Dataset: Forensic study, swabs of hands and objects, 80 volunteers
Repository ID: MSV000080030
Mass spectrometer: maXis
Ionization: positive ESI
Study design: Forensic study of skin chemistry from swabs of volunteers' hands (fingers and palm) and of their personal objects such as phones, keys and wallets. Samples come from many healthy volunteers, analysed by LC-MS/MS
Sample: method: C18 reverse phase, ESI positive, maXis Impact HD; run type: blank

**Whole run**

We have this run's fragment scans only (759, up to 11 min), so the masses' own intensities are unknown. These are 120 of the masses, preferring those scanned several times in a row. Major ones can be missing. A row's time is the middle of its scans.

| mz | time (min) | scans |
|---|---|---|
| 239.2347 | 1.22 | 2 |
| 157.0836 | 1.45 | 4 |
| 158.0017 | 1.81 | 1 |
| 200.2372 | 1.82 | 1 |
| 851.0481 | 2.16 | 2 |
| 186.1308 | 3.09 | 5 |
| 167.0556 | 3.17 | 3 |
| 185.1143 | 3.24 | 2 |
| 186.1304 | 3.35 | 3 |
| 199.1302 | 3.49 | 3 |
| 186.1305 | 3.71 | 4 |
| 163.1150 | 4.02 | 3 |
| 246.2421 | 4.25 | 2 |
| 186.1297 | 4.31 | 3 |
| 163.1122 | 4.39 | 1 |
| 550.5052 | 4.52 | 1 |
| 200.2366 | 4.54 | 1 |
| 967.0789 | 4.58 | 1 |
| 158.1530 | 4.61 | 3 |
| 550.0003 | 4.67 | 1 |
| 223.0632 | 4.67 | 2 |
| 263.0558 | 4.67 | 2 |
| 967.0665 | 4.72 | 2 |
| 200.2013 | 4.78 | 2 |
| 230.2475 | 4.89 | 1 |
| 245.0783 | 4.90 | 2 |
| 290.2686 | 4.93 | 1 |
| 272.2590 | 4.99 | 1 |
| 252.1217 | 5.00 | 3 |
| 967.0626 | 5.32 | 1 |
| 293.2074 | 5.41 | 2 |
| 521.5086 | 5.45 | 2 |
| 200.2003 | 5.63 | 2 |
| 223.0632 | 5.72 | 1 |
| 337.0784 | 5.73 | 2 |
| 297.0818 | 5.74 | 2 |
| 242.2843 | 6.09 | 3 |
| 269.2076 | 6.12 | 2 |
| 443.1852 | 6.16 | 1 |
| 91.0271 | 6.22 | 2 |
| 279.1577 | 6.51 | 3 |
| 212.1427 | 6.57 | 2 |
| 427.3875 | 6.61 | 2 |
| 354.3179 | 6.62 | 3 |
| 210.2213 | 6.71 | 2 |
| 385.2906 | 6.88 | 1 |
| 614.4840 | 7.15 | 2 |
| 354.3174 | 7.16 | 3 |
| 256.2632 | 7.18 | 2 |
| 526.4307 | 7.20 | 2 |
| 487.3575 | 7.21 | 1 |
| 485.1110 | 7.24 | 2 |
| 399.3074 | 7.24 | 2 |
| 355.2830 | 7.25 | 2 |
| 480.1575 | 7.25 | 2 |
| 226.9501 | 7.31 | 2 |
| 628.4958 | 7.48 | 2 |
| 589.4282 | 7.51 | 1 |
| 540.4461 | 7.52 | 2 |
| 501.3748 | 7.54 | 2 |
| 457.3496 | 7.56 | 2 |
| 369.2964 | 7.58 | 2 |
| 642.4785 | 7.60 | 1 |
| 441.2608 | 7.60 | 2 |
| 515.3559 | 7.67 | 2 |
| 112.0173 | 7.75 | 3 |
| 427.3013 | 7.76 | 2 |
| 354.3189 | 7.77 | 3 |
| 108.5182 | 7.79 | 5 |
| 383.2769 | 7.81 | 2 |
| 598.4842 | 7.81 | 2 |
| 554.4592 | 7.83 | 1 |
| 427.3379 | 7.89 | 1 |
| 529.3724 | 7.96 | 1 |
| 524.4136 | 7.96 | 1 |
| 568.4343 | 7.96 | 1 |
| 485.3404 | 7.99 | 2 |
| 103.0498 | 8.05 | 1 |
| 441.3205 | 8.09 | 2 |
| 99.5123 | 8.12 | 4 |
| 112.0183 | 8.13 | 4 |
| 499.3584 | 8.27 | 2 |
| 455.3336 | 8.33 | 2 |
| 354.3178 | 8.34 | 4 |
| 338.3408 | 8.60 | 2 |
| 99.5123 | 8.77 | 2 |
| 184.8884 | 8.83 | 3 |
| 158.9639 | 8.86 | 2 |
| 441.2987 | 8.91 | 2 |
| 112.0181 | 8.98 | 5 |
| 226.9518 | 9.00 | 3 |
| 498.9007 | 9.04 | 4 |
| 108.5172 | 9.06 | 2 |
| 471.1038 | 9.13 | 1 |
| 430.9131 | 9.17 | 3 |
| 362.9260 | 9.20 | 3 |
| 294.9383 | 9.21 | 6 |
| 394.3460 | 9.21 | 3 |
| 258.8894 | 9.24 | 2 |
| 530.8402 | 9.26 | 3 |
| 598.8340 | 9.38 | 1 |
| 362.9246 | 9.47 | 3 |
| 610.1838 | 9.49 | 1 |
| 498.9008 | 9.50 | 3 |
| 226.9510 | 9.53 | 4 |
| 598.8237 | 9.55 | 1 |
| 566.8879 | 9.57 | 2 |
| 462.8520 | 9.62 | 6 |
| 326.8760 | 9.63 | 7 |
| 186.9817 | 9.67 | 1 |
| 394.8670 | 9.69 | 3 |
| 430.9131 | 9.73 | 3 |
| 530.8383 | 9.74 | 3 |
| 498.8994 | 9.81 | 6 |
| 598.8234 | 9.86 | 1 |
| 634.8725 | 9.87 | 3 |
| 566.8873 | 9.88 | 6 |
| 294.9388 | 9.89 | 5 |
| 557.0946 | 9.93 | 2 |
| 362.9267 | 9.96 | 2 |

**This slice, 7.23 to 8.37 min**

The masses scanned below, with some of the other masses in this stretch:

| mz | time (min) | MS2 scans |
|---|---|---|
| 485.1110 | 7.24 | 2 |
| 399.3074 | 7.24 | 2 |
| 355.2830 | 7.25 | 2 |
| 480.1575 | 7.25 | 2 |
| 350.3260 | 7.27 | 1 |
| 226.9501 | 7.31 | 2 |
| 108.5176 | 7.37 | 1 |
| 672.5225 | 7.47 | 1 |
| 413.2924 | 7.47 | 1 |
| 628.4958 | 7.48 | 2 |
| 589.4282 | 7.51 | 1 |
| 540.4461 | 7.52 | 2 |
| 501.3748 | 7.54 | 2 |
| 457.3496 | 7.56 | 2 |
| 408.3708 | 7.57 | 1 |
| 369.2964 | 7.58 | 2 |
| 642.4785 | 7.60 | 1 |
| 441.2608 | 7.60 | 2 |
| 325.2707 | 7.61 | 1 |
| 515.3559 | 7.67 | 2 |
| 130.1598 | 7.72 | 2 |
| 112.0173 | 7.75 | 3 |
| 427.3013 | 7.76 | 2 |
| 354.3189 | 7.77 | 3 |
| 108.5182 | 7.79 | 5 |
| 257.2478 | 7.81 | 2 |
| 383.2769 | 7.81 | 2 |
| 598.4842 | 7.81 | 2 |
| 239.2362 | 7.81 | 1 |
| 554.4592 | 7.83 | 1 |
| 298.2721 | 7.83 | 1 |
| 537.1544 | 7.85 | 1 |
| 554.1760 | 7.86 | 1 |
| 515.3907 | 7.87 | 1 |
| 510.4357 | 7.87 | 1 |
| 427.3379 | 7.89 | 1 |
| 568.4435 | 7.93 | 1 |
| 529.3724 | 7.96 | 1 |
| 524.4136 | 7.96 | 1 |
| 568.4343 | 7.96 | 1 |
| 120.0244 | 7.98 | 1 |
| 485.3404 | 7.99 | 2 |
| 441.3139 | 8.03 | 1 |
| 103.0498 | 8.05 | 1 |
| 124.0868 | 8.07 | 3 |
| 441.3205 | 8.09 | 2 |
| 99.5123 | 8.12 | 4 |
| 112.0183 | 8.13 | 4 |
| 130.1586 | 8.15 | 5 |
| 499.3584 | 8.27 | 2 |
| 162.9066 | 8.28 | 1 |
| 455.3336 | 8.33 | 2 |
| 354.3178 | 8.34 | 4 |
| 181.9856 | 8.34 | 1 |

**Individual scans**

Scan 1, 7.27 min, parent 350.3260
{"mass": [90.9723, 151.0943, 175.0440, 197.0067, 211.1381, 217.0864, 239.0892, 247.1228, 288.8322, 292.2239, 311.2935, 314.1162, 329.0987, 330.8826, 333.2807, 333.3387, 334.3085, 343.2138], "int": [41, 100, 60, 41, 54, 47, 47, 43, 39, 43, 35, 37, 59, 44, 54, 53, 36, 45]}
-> Ion formula C19H44NO4+; adduct and structure open. This scan alone may not settle the call. Some main peaks are unassigned, so the spectrum may be mixed.

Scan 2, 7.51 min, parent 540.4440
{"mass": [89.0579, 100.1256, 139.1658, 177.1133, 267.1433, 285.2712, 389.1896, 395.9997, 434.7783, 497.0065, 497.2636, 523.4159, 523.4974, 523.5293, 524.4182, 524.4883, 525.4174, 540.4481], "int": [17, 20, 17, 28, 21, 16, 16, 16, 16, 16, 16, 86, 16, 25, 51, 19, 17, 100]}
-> Best ion formula, uncertain: C28H62NO8+. This scan alone may not settle the call. Some main peaks are unassigned, so the spectrum may be mixed.

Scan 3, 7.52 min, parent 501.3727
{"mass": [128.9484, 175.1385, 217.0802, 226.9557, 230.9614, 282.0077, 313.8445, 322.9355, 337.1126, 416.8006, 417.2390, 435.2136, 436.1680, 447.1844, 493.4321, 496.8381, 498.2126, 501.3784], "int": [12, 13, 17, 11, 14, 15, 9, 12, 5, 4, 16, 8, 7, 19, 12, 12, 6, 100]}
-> Best ion formula, uncertain: C26H54NaO7+. This ion alone may not settle the call. Some main peaks are unassigned, so the spectrum may be mixed.

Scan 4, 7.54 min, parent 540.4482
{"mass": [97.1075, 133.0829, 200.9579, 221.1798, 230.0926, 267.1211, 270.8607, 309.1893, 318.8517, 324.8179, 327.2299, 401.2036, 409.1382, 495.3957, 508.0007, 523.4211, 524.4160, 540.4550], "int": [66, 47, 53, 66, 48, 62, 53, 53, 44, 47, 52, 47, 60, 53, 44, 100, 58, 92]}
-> Precursor loses NH3 to 523.4211.

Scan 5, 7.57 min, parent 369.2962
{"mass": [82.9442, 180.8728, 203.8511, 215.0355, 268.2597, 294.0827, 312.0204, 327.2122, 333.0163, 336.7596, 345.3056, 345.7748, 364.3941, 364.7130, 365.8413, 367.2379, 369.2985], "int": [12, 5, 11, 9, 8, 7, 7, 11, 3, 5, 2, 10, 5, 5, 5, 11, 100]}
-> Best ion formula, uncertain: C20H42NaO4+. This ion alone may not settle the call.

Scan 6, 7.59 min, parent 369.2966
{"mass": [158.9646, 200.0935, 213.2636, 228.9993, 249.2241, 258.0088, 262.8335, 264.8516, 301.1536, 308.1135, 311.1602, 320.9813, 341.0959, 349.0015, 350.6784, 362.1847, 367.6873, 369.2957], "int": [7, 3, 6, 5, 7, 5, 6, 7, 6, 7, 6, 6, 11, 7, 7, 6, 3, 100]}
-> Best ion formula, uncertain: C20H42NaO4+. This ion alone may not settle the call.

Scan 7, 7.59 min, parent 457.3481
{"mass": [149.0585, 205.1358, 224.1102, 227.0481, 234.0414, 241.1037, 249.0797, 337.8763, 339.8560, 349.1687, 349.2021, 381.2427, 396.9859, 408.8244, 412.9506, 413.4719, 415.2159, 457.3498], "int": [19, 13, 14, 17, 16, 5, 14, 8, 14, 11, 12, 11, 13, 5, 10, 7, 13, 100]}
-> Best ion formula, uncertain: C24H50NaO6+. This ion alone may not settle the call.

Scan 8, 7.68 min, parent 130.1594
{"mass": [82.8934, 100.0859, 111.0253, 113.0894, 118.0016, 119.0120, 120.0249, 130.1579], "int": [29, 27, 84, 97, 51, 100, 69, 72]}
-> Best ion formula, uncertain: C8H20N+. This scan alone may not settle the call. Some main peaks are unassigned, so the spectrum may be mixed.

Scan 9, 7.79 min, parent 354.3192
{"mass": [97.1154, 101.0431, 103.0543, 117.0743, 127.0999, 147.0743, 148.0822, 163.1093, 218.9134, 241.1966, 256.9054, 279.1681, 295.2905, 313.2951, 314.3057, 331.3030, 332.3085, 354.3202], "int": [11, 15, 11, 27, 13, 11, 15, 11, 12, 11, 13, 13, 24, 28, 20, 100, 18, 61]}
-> No annotation.

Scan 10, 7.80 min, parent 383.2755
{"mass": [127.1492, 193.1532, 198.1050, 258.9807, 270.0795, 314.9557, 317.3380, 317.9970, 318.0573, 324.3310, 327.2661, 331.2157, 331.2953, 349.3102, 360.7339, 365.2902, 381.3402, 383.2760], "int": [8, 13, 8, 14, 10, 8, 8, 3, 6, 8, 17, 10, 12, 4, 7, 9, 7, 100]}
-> Best ion formula, uncertain: C22H39O5+. This scan alone may not settle the call.

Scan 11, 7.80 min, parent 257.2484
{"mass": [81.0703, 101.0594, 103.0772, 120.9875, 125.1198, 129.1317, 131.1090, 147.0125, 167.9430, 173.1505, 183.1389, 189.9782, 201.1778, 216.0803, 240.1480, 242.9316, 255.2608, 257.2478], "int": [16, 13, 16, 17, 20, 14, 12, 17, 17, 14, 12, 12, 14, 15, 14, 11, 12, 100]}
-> Best ion formula, uncertain: C16H33O2+. This scan alone may not settle the call. Some main peaks are unassigned, so the spectrum may be mixed.

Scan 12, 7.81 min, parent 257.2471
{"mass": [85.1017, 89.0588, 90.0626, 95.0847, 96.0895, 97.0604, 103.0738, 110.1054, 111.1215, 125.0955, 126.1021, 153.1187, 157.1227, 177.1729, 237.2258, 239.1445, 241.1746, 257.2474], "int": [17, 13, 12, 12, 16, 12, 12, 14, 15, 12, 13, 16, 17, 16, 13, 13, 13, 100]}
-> Fragment formulas: 157.1227 C9H17O2+, 125.0955 C8H13O+, 95.0847 C7H11+, 85.1017 C6H13+. Best ion formula, uncertain: C16H33O2+.

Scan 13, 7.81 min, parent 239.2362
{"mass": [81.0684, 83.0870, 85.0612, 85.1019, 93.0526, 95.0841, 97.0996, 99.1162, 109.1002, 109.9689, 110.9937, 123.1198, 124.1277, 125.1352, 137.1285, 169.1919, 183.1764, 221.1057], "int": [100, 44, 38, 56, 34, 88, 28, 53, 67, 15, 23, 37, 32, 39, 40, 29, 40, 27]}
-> Ion formula C16H31O+; adduct and structure open. This scan alone may not settle the call.

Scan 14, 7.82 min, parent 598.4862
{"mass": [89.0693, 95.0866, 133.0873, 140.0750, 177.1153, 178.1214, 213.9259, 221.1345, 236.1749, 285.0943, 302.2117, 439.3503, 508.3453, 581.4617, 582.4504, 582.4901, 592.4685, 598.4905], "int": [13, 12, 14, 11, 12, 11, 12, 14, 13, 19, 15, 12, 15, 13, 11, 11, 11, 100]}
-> Precursor loses NH3 to 581.4617.

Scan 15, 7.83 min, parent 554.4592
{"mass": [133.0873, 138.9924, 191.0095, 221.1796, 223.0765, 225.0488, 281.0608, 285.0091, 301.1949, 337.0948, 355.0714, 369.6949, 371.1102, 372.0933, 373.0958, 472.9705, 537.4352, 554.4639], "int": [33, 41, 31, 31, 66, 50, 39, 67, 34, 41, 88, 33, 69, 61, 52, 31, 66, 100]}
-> Precursor loses NH3 to 537.4352.

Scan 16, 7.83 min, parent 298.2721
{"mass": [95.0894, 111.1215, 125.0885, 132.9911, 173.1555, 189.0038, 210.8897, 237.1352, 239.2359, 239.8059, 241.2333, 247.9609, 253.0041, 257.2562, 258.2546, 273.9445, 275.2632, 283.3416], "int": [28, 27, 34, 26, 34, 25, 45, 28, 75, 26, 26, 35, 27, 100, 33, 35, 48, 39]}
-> Best ion formula, uncertain: C18H36NO2+. Some main peaks are unassigned, so the spectrum may be mixed.

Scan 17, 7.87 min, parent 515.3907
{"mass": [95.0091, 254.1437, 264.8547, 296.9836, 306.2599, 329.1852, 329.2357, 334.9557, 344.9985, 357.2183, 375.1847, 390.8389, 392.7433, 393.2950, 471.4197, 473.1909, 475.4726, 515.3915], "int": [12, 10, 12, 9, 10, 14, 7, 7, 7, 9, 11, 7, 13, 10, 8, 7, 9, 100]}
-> Best ion formula, uncertain: C27H56NaO7+. This ion alone may not settle the call.

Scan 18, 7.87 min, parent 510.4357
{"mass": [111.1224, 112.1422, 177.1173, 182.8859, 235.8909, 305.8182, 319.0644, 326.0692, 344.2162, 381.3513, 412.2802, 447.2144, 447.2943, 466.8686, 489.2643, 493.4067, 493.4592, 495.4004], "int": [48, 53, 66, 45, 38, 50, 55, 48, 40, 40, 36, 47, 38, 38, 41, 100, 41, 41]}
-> Best ion formula, uncertain: C27H60NO7+. This scan alone may not settle the call. Some main peaks are unassigned, so the spectrum may be mixed.

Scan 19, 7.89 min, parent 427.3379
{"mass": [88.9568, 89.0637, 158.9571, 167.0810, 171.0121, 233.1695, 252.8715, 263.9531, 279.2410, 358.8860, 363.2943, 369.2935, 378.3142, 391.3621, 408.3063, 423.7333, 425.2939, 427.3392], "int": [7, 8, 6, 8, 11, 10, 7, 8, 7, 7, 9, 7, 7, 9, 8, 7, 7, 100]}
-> Best ion formula, uncertain: C23H48NaO5+. This ion alone may not settle the call.

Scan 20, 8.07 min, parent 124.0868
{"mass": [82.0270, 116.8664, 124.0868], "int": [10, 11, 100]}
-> Best ion formula, uncertain: C6H10N3+. This scan alone may not settle the call.

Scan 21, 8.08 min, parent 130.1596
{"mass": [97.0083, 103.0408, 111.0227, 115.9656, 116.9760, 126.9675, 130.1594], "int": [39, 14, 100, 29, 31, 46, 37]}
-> Best ion formula, uncertain: C8H20N+. This scan alone may not settle the call. Some main peaks are unassigned, so the spectrum may be mixed.

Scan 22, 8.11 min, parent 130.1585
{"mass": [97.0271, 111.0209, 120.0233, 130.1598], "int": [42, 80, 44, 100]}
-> Best ion formula, uncertain: C8H20N+. Some main peaks are unassigned, so the spectrum may be mixed.

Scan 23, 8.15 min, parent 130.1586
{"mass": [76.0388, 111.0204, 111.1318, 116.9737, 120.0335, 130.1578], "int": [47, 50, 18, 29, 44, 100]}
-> Best ion formula, uncertain: C8H20N+. Some main peaks are unassigned, so the spectrum may be mixed.

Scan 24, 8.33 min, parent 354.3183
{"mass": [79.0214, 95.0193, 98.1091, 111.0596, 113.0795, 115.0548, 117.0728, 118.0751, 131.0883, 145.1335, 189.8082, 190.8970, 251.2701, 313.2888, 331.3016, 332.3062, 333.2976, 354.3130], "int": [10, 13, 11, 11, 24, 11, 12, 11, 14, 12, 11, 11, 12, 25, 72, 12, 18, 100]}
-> No annotation.

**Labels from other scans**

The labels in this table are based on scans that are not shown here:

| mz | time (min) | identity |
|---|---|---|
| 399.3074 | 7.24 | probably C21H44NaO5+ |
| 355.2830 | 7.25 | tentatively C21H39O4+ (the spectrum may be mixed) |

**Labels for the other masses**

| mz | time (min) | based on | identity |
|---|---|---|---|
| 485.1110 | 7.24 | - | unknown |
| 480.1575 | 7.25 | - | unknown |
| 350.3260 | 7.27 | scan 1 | probably C19H44NO4+ (the spectrum may be mixed) |
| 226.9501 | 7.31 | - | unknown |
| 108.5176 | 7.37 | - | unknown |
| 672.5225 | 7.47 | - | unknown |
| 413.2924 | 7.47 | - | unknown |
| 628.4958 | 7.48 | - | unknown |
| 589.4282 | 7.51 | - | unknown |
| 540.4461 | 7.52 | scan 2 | tentatively C28H62NO8+ (the spectrum may be mixed) |
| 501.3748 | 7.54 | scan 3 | tentatively C26H54NaO7+ (the spectrum may be mixed) |
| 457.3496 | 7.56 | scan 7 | tentatively C24H50NaO6+ |
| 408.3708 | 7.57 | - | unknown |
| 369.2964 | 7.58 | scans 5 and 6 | tentatively C20H42NaO4+ |
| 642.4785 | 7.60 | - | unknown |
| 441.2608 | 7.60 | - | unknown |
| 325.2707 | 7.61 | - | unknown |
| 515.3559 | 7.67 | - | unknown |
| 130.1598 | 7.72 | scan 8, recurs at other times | tentatively C8H20N+ (the spectrum may be mixed) (perhaps background, or a peak's tail) |
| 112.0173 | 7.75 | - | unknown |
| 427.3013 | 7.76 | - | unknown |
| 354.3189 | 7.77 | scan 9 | unknown |
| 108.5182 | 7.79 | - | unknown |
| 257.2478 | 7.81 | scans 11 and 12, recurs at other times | tentatively C16H33O2+ (the spectrum may be mixed) (perhaps background, or a peak's tail) |
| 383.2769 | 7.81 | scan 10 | tentatively C22H39O5+ |
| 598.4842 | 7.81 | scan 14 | unknown |
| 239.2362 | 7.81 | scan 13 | probably C16H31O+ |
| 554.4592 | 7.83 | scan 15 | unknown |
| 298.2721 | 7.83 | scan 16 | tentatively C18H36NO2+ (the spectrum may be mixed) |
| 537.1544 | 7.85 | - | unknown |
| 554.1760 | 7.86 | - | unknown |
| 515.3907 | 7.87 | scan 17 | tentatively C27H56NaO7+ |
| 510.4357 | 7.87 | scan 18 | tentatively C27H60NO7+ (the spectrum may be mixed) |
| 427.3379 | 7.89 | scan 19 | tentatively C23H48NaO5+ |
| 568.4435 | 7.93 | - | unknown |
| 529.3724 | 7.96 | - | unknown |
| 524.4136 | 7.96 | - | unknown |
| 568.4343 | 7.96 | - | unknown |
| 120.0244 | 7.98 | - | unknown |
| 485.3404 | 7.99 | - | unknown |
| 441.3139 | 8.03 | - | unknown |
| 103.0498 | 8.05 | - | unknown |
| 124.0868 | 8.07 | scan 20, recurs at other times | tentatively C6H10N3+ (perhaps background, or a peak's tail) |
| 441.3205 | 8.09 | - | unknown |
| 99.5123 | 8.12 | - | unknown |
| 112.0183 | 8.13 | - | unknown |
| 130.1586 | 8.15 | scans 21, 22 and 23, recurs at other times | tentatively C8H20N+ (the spectrum may be mixed) (perhaps background, or a peak's tail) |
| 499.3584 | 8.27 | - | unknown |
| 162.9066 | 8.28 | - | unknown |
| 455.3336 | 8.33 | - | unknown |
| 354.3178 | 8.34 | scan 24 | unknown |
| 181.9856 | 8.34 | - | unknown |